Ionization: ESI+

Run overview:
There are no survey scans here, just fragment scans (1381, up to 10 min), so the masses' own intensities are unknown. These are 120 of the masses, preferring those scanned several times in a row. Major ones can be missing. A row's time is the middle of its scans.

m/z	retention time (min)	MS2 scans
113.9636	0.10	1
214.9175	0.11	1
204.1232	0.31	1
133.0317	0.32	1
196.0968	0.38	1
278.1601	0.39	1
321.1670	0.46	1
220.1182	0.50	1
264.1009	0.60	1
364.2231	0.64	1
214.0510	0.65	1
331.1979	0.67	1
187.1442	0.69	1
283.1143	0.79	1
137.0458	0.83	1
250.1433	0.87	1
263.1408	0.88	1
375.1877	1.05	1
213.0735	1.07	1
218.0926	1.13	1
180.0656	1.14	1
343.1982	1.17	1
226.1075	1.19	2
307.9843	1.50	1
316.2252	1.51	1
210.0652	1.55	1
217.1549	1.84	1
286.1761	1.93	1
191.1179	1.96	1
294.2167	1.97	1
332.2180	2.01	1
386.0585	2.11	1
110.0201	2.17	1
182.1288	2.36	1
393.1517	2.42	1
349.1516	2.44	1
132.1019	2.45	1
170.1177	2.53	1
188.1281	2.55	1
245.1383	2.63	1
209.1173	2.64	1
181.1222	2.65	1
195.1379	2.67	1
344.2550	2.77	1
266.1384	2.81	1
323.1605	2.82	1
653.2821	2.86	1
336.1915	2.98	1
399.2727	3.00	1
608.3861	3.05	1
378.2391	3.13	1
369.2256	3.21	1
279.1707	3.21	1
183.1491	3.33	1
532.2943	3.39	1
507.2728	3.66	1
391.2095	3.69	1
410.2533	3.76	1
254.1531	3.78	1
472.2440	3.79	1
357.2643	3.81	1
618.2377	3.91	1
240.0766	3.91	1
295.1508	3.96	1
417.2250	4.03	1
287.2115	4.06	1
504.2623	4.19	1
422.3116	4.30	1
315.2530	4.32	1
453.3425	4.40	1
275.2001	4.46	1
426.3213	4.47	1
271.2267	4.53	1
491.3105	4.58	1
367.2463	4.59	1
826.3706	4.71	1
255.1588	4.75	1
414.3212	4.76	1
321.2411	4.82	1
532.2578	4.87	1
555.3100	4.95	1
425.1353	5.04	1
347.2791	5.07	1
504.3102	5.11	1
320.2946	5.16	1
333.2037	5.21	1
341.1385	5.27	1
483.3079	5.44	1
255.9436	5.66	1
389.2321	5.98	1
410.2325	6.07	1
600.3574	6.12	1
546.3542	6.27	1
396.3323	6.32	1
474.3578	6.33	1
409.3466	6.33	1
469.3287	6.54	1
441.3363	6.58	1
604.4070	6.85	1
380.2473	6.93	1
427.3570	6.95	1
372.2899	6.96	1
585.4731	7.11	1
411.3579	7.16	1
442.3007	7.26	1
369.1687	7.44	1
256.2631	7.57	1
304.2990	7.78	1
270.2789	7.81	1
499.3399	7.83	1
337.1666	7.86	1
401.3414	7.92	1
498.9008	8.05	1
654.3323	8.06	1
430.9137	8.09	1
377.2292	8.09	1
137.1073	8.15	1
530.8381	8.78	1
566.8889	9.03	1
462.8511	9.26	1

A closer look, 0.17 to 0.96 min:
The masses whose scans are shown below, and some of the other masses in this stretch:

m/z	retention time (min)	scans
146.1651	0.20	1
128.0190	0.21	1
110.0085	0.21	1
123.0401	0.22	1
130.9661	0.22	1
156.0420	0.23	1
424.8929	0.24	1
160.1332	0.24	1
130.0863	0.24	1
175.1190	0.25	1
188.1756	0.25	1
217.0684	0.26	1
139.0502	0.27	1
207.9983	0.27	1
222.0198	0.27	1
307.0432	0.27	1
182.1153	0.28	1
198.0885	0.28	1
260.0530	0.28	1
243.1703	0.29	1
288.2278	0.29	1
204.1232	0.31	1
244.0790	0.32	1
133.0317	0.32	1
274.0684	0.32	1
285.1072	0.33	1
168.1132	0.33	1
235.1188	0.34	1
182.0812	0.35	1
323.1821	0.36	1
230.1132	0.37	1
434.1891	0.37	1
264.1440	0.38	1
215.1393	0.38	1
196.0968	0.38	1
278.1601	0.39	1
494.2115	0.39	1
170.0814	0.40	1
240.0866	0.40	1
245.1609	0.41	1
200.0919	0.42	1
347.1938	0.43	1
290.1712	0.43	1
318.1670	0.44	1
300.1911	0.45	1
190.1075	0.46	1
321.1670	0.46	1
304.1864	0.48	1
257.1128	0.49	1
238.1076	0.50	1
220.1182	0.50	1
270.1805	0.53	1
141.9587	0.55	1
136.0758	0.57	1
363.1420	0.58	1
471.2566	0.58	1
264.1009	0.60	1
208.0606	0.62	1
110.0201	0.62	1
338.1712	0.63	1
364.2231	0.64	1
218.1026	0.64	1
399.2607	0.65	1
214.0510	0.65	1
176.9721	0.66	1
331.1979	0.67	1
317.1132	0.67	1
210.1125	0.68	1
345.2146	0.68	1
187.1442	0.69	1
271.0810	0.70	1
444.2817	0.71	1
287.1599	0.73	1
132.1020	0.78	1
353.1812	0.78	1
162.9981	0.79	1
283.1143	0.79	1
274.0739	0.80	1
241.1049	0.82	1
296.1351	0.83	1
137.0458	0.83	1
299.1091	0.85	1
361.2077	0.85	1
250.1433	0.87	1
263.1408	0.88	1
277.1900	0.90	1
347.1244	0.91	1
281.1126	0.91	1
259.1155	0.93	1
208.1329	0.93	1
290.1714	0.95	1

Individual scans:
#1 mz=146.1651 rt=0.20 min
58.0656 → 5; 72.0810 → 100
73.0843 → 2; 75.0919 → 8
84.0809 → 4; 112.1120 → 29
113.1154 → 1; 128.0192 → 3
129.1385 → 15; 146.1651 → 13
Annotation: [M+H]+, C7H19N3, C(CCCN)NCCCN, spermidine [level 2]. Belongs to Organic nitrogen compounds > Organonitrogen compounds.
Peaks: m/z 58.0656 C3H8N+; m/z 72.0810 C4H10N+ (piece *CCCCN); m/z 75.0919 C3H11N2+; m/z 129.1385 C7H17N2+; m/z 146.1651 precursor

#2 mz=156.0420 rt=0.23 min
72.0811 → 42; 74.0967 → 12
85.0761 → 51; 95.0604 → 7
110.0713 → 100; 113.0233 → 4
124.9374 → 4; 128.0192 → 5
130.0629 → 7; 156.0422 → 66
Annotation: Likely inorganic or metal-containing ion. A better scan would help confirm this. (p = 0.78)

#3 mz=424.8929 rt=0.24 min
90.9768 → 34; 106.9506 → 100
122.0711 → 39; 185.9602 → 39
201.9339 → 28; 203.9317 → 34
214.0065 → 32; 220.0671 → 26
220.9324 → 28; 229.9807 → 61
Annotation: Likely inorganic or metal-containing ion. (p = 0.80)

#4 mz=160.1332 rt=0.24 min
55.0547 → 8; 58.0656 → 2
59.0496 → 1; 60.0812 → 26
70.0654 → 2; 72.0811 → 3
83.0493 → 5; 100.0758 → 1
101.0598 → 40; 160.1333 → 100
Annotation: The ion is C8H18NO2+. (p = 1.00).
Peaks: m/z 55.0547 C4H7+; m/z 58.0656 C3H8N+; m/z 60.0812 C3H10N+; m/z 72.0811 C4H10N+; m/z 83.0493 C5H7O+; m/z 101.0598 C5H9O2+; m/z 160.1333 precursor

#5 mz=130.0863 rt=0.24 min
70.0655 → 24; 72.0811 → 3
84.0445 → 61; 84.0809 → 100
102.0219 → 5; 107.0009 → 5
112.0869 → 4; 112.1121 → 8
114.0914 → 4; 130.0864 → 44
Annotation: The ion is C6H12NO2+. (p = 1.00). Class: Carboxylic acids and derivatives.
Peaks: m/z 70.0655 C4H8N+; m/z 84.0445 C4H6NO+; m/z 84.0809 C5H10N+; m/z 130.0864 precursor

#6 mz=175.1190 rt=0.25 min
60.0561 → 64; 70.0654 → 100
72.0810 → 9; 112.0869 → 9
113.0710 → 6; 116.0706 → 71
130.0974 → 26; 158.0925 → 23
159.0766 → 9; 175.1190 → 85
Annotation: Neutral formula C6H14N4O2 ([M+H]+); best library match Arginine, SMILES N=C(N)NCCCC(N)C(=O)O. (Carboxylic acids and derivatives).
Peaks: m/z 70.0654 C4H8N+; m/z 72.0810 C4H10N+; m/z 112.0869 C5H10N3+; m/z 113.0710 C5H9N2O+; m/z 116.0706 C5H10NO2+ (piece *CCCC(N)C(=O)O); m/z 130.0974 C5H12N3O+; m/z 158.0925 C6H12N3O2+; m/z 175.1190 precursor

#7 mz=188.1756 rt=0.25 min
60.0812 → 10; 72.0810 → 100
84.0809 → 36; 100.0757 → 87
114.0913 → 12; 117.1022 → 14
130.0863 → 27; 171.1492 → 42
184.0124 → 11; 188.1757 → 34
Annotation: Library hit: N1-Acetylspermidine; C9H21N3O; [M+H]+; CC(=O)NCCCNCCCCN. Belongs to Organic acids and derivatives / Carboximidic acids and derivatives.
Peaks: m/z 60.0812 C3H10N+; m/z 72.0810 C4H10N+ (piece *CCCCN); m/z 84.0809 C5H10N+; m/z 100.0757 C5H10NO+ (piece *CCCNC(C)=O); m/z 114.0913 C6H12NO+; m/z 117.1022 C5H13N2O+ (piece *NCCCNC(C)=O); m/z 171.1492 C9H19N2O+; m/z 188.1757 precursor

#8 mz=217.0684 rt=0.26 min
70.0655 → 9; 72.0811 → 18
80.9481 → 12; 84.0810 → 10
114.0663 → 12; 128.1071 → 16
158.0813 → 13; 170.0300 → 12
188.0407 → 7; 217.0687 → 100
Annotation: Small ions: 114.0663 C4H8N3O+, 70.0655 C4H8N+. Possible markers: 70.0655 (proline immonium). No confident formula. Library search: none.

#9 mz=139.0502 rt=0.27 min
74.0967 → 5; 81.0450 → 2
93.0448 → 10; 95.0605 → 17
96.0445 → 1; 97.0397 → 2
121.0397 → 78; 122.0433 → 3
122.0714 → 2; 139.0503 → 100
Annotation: Neutral formula C6H6N2O2 ([M+H]+); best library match Urocanic acid, SMILES O=C(O)C=Cc1cnc[nH]1. Compound class: Organoheterocyclic compounds > Azoles.
Peaks: m/z 93.0448 C5H5N2+; m/z 95.0605 C5H7N2+; m/z 97.0397 C4H5N2O+; m/z 121.0397 C6H5N2O+; m/z 139.0503 precursor

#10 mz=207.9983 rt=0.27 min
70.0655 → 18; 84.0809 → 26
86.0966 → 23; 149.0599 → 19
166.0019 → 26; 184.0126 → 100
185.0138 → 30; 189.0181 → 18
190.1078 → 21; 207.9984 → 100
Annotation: Tentative composition C5H8KNNaO4+. Another ion of the same compound would help confirm this.

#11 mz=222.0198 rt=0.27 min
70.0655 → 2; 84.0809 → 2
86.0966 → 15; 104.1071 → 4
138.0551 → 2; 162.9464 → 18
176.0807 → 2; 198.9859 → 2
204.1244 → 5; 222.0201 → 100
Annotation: Tentative composition C5H13KNO4S+. The call may need more than this one scan. (p = 0.67).
Peaks: m/z 70.0655 C4H8N+; m/z 84.0809 C5H10N+; m/z 86.0966 C5H12N+; m/z 162.9464 C2H4KO4S+; m/z 222.0201 precursor
Possible structures for C5H13NO4S [M+K]+ (probability): 0.46 choline sulfate, C[N+](C)(C)CCOS(=O)(=O)[O-]; 0.54 none of these

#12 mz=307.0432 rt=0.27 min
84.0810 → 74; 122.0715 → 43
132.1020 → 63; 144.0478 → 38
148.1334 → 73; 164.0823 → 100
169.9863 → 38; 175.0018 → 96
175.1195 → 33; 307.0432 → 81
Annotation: Precursor loses C5H8O4 to 175.0018. Small ions: 84.0810 C5H10N+. Possible markers: 84.0810 (lysine or pipecolate immonium). No confident formula. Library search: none.

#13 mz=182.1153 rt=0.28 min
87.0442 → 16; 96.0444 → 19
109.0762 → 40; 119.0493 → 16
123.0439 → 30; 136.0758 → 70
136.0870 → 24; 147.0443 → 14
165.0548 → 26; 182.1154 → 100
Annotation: Tentative composition C8H17NNaO2+. A better scan would help confirm this.

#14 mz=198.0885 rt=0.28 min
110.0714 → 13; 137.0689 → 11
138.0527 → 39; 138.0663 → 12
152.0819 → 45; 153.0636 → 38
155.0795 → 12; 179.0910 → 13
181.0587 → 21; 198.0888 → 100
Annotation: The ion is C6H17NO4P+. A better scan would help confirm this.

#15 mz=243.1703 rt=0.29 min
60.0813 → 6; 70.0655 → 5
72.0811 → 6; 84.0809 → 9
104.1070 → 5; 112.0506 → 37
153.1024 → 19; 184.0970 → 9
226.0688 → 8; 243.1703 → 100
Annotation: Tentative composition C12H23N2O3+. (p = 0.70).
Peaks: m/z 60.0813 C3H10N+; m/z 70.0655 C4H8N+; m/z 72.0811 C4H10N+; m/z 84.0809 C5H10N+; m/z 104.1070 C5H14NO+; m/z 153.1024 C8H13N2O+; m/z 184.0970 C9H14NO3+; m/z 243.1703 precursor

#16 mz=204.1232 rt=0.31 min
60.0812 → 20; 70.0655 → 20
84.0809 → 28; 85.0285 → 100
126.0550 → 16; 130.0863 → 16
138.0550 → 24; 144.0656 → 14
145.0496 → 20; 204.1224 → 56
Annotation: The ion is C9H18NO4+. (p = 1.00).
Peaks: m/z 60.0812 C3H10N+; m/z 70.0655 C4H8N+; m/z 84.0809 C5H10N+; m/z 85.0285 C4H5O2+; m/z 126.0550 C6H8NO2+; m/z 130.0863 C6H12NO2+; m/z 138.0550 C7H8NO2+; m/z 144.0656 C6H10NO3+; m/z 145.0496 C6H9O4+; m/z 204.1224 precursor

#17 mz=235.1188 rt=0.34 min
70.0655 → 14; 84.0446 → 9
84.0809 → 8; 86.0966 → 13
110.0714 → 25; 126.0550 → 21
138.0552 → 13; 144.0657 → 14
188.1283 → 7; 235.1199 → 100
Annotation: Likely Cyclo(his-pro), O=C1C(Cc2cnc[nH]2)N=C(O)C2CCCN12 (C11H14N4O2, [M+H]+). (p = 0.76).
Peaks: m/z 70.0655 C4H8N+ pyrrolinium (proline/pyrrolidine immonium); m/z 84.0446 C4H6NO+; m/z 84.0809 C5H10N+; m/z 86.0966 C5H12N+; m/z 110.0714 C5H8N3+ histidine immonium; m/z 126.0550 C6H8NO2+; m/z 138.0552 C7H8NO2+; m/z 235.1199 precursor
Possible structures for C11H14N4O2 [M+H]+ (probability): 0.76 Cyclo(his-pro), O=C1C(Cc2cnc[nH]2)N=C(O)C2CCCN12; 0.24 none of these

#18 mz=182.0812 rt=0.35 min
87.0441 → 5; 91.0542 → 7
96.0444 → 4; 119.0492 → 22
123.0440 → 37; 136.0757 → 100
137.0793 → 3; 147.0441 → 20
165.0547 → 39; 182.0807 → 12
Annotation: Neutral formula C9H11NO3 ([M+H]+); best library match Tyrosine, SMILES NC(Cc1ccc(O)cc1)C(=O)O. Class: Organic acids and derivatives > Carboxylic acids and derivatives.
Peaks: m/z 91.0542 C7H7+; m/z 119.0492 C8H7O+; m/z 123.0440 C7H7O2+; m/z 136.0757 C8H10NO+; m/z 147.0441 C9H7O2+; m/z 165.0547 C9H9O3+; m/z 182.0807 precursor

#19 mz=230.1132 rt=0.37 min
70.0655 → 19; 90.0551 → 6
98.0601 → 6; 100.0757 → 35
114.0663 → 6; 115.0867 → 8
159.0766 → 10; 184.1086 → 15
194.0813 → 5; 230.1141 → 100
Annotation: The ion is C9H16N3O4+. (p = 0.92).
Peaks: m/z 70.0655 C4H8N+; m/z 90.0551 C3H8NO2+; m/z 98.0601 C5H8NO+; m/z 100.0757 C5H10NO+; m/z 114.0663 C4H8N3O+; m/z 115.0867 C5H11N2O+; m/z 159.0766 C6H11N2O3+; m/z 184.1086 C8H14N3O2+; m/z 230.1141 precursor

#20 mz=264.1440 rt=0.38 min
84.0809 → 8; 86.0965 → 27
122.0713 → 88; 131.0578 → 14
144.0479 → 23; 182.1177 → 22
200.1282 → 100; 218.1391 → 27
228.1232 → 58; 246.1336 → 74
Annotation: Ion C11H22NO6+, likely [M+H]+ of C11H21NO6; structure open. (p = 0.98). Class: Carboxylic acids and derivatives.
Peaks: m/z 84.0809 C5H10N+; m/z 86.0965 C5H12N+; m/z 182.1177 C10H16NO2+; m/z 200.1282 C10H18NO3+; m/z 218.1391 C10H20NO4+; m/z 228.1232 C11H18NO4+; m/z 246.1336 C11H20NO5+
Possible structures for C11H21NO6 [M+H]+ (probability): 0.19 CC(C)CC(NCC(=O)C(O)C(O)CO)C(=O)O; 0.06 CC(C)CC(NCC1(O)OCC(O)C1O)C(=O)O (in silico); 0.75 none of these

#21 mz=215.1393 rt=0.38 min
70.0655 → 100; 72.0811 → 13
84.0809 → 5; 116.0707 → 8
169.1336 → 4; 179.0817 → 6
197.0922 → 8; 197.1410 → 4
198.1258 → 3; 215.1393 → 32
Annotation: The ion is C10H19N2O3+. (p = 1.00). Class: Carboxylic acids and derivatives.
Peaks: m/z 70.0655 C4H8N+; m/z 72.0811 C4H10N+; m/z 84.0809 C5H10N+; m/z 116.0707 C5H10NO2+; m/z 215.1393 precursor

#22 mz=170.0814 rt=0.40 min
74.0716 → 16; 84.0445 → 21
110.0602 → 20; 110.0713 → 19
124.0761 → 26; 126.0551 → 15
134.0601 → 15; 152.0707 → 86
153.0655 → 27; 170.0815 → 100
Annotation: The ion is C8H12NO3+. (p = 0.99).
Peaks: m/z 84.0445 C4H6NO+; m/z 110.0602 C6H8NO+; m/z 124.0761 C7H10NO+; m/z 126.0551 C6H8NO2+; m/z 134.0601 C8H8NO+; m/z 152.0707 C8H10NO2+; m/z 170.0815 precursor
Possible structures for C8H11NO3 [M+H]+ (probability): 0.07 pyridoxine, Cc1ncc(CO)c(CO)c1O; 0.05 3-(dimethylaminomethylidene)-5-methyloxolane-2,4-dione, CC1OC(=O)C(=CN(C)C)C1=O; 0.88 none of these

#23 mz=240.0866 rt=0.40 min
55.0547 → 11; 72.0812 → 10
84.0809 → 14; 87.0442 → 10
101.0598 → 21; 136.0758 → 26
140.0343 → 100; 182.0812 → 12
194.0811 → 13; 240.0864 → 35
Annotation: Ion C11H14NO5+, likely [M+H]+ of C11H13NO5; structure open. (p = 0.91).
Peaks: m/z 55.0547 C4H7+; m/z 72.0812 C4H10N+; m/z 84.0809 C5H10N+; m/z 87.0442 C4H7O2+; m/z 101.0598 C5H9O2+; m/z 136.0758 C8H10NO+; m/z 140.0343 C6H6NO3+; m/z 182.0812 C9H12NO3+; m/z 194.0811 C10H12NO3+; m/z 240.0864 precursor

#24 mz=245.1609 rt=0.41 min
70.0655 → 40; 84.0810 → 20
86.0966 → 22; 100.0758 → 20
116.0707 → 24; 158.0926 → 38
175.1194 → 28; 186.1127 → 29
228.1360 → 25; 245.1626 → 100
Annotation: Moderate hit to C4:0 N-Acyl Arginine, C(CN=C(N)N)CC(NC(=O)CCC)C(=O)O; C10H20N4O3 as [M+H]+. The formula is firmer than the structure.
Peaks: m/z 70.0655 C4H8N+; m/z 100.0758 C5H10NO+; m/z 116.0707 C5H10NO2+; m/z 158.0926 C6H12N3O2+; m/z 175.1194 C6H15N4O2+; m/z 186.1127 C9H16NO3+; m/z 245.1626 precursor

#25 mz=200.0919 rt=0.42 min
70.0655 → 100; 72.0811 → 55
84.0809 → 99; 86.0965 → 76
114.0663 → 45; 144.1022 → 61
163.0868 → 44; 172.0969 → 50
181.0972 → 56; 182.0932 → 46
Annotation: The ion is C9H14NO4+. (p = 0.99).
Peaks: m/z 70.0655 C4H8N+; m/z 72.0811 C4H10N+; m/z 84.0809 C5H10N+; m/z 86.0965 C5H12N+; m/z 144.1022 C7H14NO2+; m/z 172.0969 C8H14NO3+

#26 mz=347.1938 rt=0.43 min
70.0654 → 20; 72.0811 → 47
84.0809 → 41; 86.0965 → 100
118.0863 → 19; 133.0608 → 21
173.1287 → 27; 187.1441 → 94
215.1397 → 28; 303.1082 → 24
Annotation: Ion C14H27N4O6+, likely [M+H]+ of C14H26N4O6; structure open. (p = 0.98).
Peaks: m/z 70.0654 C4H8N+; m/z 72.0811 C4H10N+; m/z 84.0809 C5H10N+; m/z 86.0965 C5H12N+; m/z 118.0863 C5H12NO2+; m/z 133.0608 C4H9N2O3+; m/z 173.1287 C8H17N2O2+; m/z 187.1441 C9H19N2O2+; m/z 215.1397 C10H19N2O3+

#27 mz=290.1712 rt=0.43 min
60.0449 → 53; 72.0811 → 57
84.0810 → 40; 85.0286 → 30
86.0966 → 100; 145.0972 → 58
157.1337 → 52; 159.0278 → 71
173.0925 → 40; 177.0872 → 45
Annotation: Ion C12H24N3O5+, likely [M+H]+ of C12H23N3O5; structure open. (p = 0.91).
Peaks: m/z 60.0449 C2H6NO+; m/z 72.0811 C4H10N+; m/z 84.0810 C5H10N+; m/z 85.0286 C4H5O2+; m/z 86.0966 C5H12N+; m/z 145.0972 C6H13N2O2+; m/z 157.1337 C8H17N2O+; m/z 159.0278 C4H5N3O4+•; m/z 173.0925 C7H13N2O3+; m/z 177.0872 C6H13N2O4+
Possible structures for C12H23N3O5 [M+H]+ (probability): 0.14 Leu-Ala-Ser, CC(C)CC(N)C(=O)NC(C)C(=O)NC(CO)C(=O)O; 0.86 none of these

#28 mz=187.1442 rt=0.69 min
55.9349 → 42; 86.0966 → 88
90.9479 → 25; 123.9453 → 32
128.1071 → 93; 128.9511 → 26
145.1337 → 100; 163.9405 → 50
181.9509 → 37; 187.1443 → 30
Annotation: C9H18N2O2, seen as [M+H]+; assigned to N-(5-acetamidopentyl)acetamide, CC(=O)NCCCCCNC(C)=O.

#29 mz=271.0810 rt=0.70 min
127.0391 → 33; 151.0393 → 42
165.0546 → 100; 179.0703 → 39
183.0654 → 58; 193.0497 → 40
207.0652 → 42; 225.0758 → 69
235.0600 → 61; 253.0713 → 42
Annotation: Formula only (level 4): ion C12H15O7+; adduct uncertain.
Peaks: m/z 127.0391 C6H7O3+; m/z 151.0393 C8H7O3+; m/z 165.0546 C9H9O3+; m/z 179.0703 C10H11O3+; m/z 183.0654 C9H11O4+; m/z 193.0497 C10H9O4+; m/z 207.0652 C11H11O4+; m/z 225.0758 C11H13O5+; m/z 235.0600 C12H11O5+; m/z 253.0713 C12H13O6+

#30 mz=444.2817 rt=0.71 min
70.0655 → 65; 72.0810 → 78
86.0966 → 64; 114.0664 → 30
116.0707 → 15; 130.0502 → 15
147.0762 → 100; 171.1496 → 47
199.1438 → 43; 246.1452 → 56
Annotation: Ion C20H38N5O6+, likely [M+H]+ of C20H37N5O6; structure open. (p = 0.85).
Peaks: m/z 70.0655 C4H8N+; m/z 72.0810 C4H10N+; m/z 86.0966 C5H12N+; m/z 114.0664 C4H8N3O+; m/z 116.0707 C5H10NO2+; m/z 130.0502 C5H8NO3+; m/z 147.0762 C5H11N2O3+; m/z 171.1496 C9H19N2O+; m/z 199.1438 C10H19N2O2+; m/z 246.1452 C10H20N3O4+
Possible structures for C20H37N5O6 [M+H]+ (probability): 0.17 CC(NC(=O)C(NC(=O)C(N)C(C)C)C(C)C)C(=O)NCC(=O)NC(C(=O)O)C(C)C (in silico); 0.83 none of these

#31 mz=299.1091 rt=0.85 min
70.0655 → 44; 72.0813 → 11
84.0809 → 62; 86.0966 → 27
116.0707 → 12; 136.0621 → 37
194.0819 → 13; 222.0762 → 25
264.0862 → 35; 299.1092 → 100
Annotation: Likely Methionine, CSCCC(N)C(=O)O (C5H11NO2S, [2M+H]+). Another ion of the same compound would help confirm this. (p = 0.72).
Peaks: m/z 70.0655 C4H8N+; m/z 72.0813 C4H10N+; m/z 84.0809 C5H10N+; m/z 86.0966 C5H12N+; m/z 116.0707 C5H10NO2+; m/z 299.1092 precursor

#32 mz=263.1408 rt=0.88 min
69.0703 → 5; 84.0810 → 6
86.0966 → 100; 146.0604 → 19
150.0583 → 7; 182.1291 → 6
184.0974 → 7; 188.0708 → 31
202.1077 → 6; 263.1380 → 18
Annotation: Tentatively H-Ile-Met-OH, CCC(C)C(N)C(=O)NC(CCSC)C(=O)O or a related isomer (C11H22N2O3S, [M+H]+). (p = 0.70). Class: Carboxylic acids and derivatives.
Peaks: m/z 69.0703 C5H9+; m/z 84.0810 C5H10N+; m/z 86.0966 C5H12N+; m/z 150.0583 C5H12NO2S+; m/z 184.0974 C9H14NO3+
Possible structures for C11H22N2O3S [M+H]+ (probability): 0.45 H-Ile-Met-OH, CCC(C)C(N)C(=O)NC(CCSC)C(=O)O; 0.05 Leu-met, CSCCC(NC(=O)C(N)CC(C)C)C(=O)O; 0.50 none of these

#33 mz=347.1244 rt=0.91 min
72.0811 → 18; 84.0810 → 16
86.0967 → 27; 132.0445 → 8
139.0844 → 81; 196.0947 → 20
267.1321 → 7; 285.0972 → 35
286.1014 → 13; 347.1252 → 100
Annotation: Small ions: 86.0967 C5H12N+, 84.0810 C5H10N+, 72.0811 C4H10N+. Possible markers: 86.0967 (leucine or isoleucine immonium), 84.0810 (lysine or pipecolate immonium). No confident formula. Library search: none.

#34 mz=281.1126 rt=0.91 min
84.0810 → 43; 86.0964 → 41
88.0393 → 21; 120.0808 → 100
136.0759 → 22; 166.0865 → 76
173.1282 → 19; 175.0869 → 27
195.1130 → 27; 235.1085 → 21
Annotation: Likely Asp-Phe, NC(CC(=O)O)C(=O)NC(Cc1ccccc1)C(=O)O or a close isomer (C13H16N2O5, [M+H]+). (p = 0.80). Class: Carboxylic acids and derivatives.
Peaks: m/z 84.0810 C5H10N+; m/z 86.0964 C5H12N+; m/z 88.0393 C3H6NO2+; m/z 120.0808 C8H10N+; m/z 136.0759 C8H10NO+; m/z 166.0865 C9H12NO2+; m/z 175.0869 C10H11N2O+; m/z 195.1130 C10H15N2O2+; m/z 235.1085 C12H15N2O3+

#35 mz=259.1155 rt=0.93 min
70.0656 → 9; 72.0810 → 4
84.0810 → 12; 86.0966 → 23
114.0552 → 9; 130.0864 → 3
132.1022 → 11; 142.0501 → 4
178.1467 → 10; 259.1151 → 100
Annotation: Small ions: 130.0864 C6H12NO2+, 114.0552 C5H8NO2+, 86.0966 C5H12N+, 84.0810 C5H10N+, 72.0810 C4H10N+, 70.0656 C4H8N+. Possible markers: 86.0966 (leucine or isoleucine immonium), 84.0810 (lysine or pipecolate immonium), 70.0656 (proline immonium). No confident formula. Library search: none.

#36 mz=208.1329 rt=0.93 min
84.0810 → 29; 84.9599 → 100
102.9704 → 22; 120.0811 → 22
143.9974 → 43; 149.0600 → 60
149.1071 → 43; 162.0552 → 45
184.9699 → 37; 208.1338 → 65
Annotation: Tentative composition C12H18NO2+. Much of the strong signal is not assigned to this ion.

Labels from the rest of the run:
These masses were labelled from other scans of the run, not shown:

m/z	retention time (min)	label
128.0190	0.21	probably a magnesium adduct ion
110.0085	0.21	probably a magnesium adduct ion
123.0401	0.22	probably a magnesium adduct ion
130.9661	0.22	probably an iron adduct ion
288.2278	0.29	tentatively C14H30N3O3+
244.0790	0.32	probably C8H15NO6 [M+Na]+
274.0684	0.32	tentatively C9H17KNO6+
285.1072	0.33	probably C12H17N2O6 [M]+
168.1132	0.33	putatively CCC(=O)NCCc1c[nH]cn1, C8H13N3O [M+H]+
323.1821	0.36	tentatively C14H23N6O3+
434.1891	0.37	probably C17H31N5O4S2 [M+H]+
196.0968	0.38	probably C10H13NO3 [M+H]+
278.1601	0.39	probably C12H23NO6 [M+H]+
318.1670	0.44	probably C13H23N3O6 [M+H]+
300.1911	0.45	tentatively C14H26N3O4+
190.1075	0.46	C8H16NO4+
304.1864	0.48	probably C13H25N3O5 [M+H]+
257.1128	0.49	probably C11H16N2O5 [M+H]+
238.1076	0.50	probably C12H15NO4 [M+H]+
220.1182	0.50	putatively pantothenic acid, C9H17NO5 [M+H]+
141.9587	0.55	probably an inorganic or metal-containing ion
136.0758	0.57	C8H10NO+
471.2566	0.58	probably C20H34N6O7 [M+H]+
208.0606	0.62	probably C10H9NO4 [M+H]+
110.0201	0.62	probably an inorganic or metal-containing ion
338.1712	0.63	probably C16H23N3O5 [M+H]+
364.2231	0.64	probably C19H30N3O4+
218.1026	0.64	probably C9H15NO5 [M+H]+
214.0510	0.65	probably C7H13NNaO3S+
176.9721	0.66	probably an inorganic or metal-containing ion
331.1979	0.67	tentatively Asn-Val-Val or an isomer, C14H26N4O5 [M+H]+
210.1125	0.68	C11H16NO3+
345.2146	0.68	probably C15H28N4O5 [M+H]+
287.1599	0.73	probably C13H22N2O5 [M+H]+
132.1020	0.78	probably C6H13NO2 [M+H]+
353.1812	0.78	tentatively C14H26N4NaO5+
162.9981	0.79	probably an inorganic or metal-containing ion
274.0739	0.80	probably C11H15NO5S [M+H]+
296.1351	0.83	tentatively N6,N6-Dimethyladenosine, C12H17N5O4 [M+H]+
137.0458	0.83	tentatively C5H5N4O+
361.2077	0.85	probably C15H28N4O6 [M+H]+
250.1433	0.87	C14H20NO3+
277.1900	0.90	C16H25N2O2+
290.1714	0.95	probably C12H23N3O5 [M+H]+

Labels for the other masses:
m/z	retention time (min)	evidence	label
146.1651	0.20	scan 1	putatively spermidine, C7H19N3 [M+H]+
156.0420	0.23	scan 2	probably an inorganic or metal-containing ion
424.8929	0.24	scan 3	probably an inorganic or metal-containing ion
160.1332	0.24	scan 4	C8H18NO2+
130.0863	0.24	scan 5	C6H12NO2+
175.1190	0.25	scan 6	putatively Arginine, C6H14N4O2 [M+H]+
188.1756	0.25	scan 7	putatively N1-Acetylspermidine, C9H21N3O [M+H]+
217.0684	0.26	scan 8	unknown
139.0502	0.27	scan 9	putatively Urocanic acid, C6H6N2O2 [M+H]+
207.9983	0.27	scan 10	tentatively C5H8KNNaO4+
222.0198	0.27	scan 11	tentatively C5H13KNO4S+
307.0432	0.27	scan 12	unknown
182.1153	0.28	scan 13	tentatively C8H17NNaO2+
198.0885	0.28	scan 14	probably C6H17NO4P+
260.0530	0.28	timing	probably [M+K]+ of the molecule that gives 244.0790 (C8H15NO6)
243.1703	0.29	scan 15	tentatively C12H23N2O3+
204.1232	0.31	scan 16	C9H18NO4+
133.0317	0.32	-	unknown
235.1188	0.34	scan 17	likely Cyclo(his-pro), C11H14N4O2 [M+H]+
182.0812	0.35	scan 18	putatively Tyrosine, C9H11NO3 [M+H]+
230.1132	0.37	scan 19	C9H16N3O4+
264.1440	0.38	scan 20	probably C11H21NO6 [M+H]+
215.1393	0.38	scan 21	C10H19N2O3+
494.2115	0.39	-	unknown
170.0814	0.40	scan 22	C8H12NO3+
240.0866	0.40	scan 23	probably C11H13NO5 [M+H]+
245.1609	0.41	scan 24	tentatively C4:0 N-Acyl Arginine or an isomer, C10H20N4O3 [M+H]+
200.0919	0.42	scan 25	C9H14NO4+
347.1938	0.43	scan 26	probably C14H26N4O6 [M+H]+
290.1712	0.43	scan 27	probably C12H23N3O5 [M+H]+
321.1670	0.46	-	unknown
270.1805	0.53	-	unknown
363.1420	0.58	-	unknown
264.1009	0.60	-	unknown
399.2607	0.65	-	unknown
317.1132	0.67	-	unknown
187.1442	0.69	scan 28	likely N-(5-acetamidopentyl)acetamide, C9H18N2O2 [M+H]+
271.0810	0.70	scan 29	C12H15O7+
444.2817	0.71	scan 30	probably C20H37N5O6 [M+H]+
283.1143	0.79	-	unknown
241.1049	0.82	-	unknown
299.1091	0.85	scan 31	likely Methionine, C5H11NO2S [2M+H]+
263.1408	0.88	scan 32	tentatively H-Ile-Met-OH or an isomer, C11H22N2O3S [M+H]+
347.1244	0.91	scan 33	unknown
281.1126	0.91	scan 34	likely Asp-Phe or an isomer, C13H16N2O5 [M+H]+
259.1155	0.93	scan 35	unknown
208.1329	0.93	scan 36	tentatively C12H18NO2+ (the spectrum may be mixed)

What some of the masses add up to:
- At 0.32 min, 2 masses probably come from one molecule, C8H15NO6: 244.0790 [M+Na]+ and 260.0530 [M+K]+.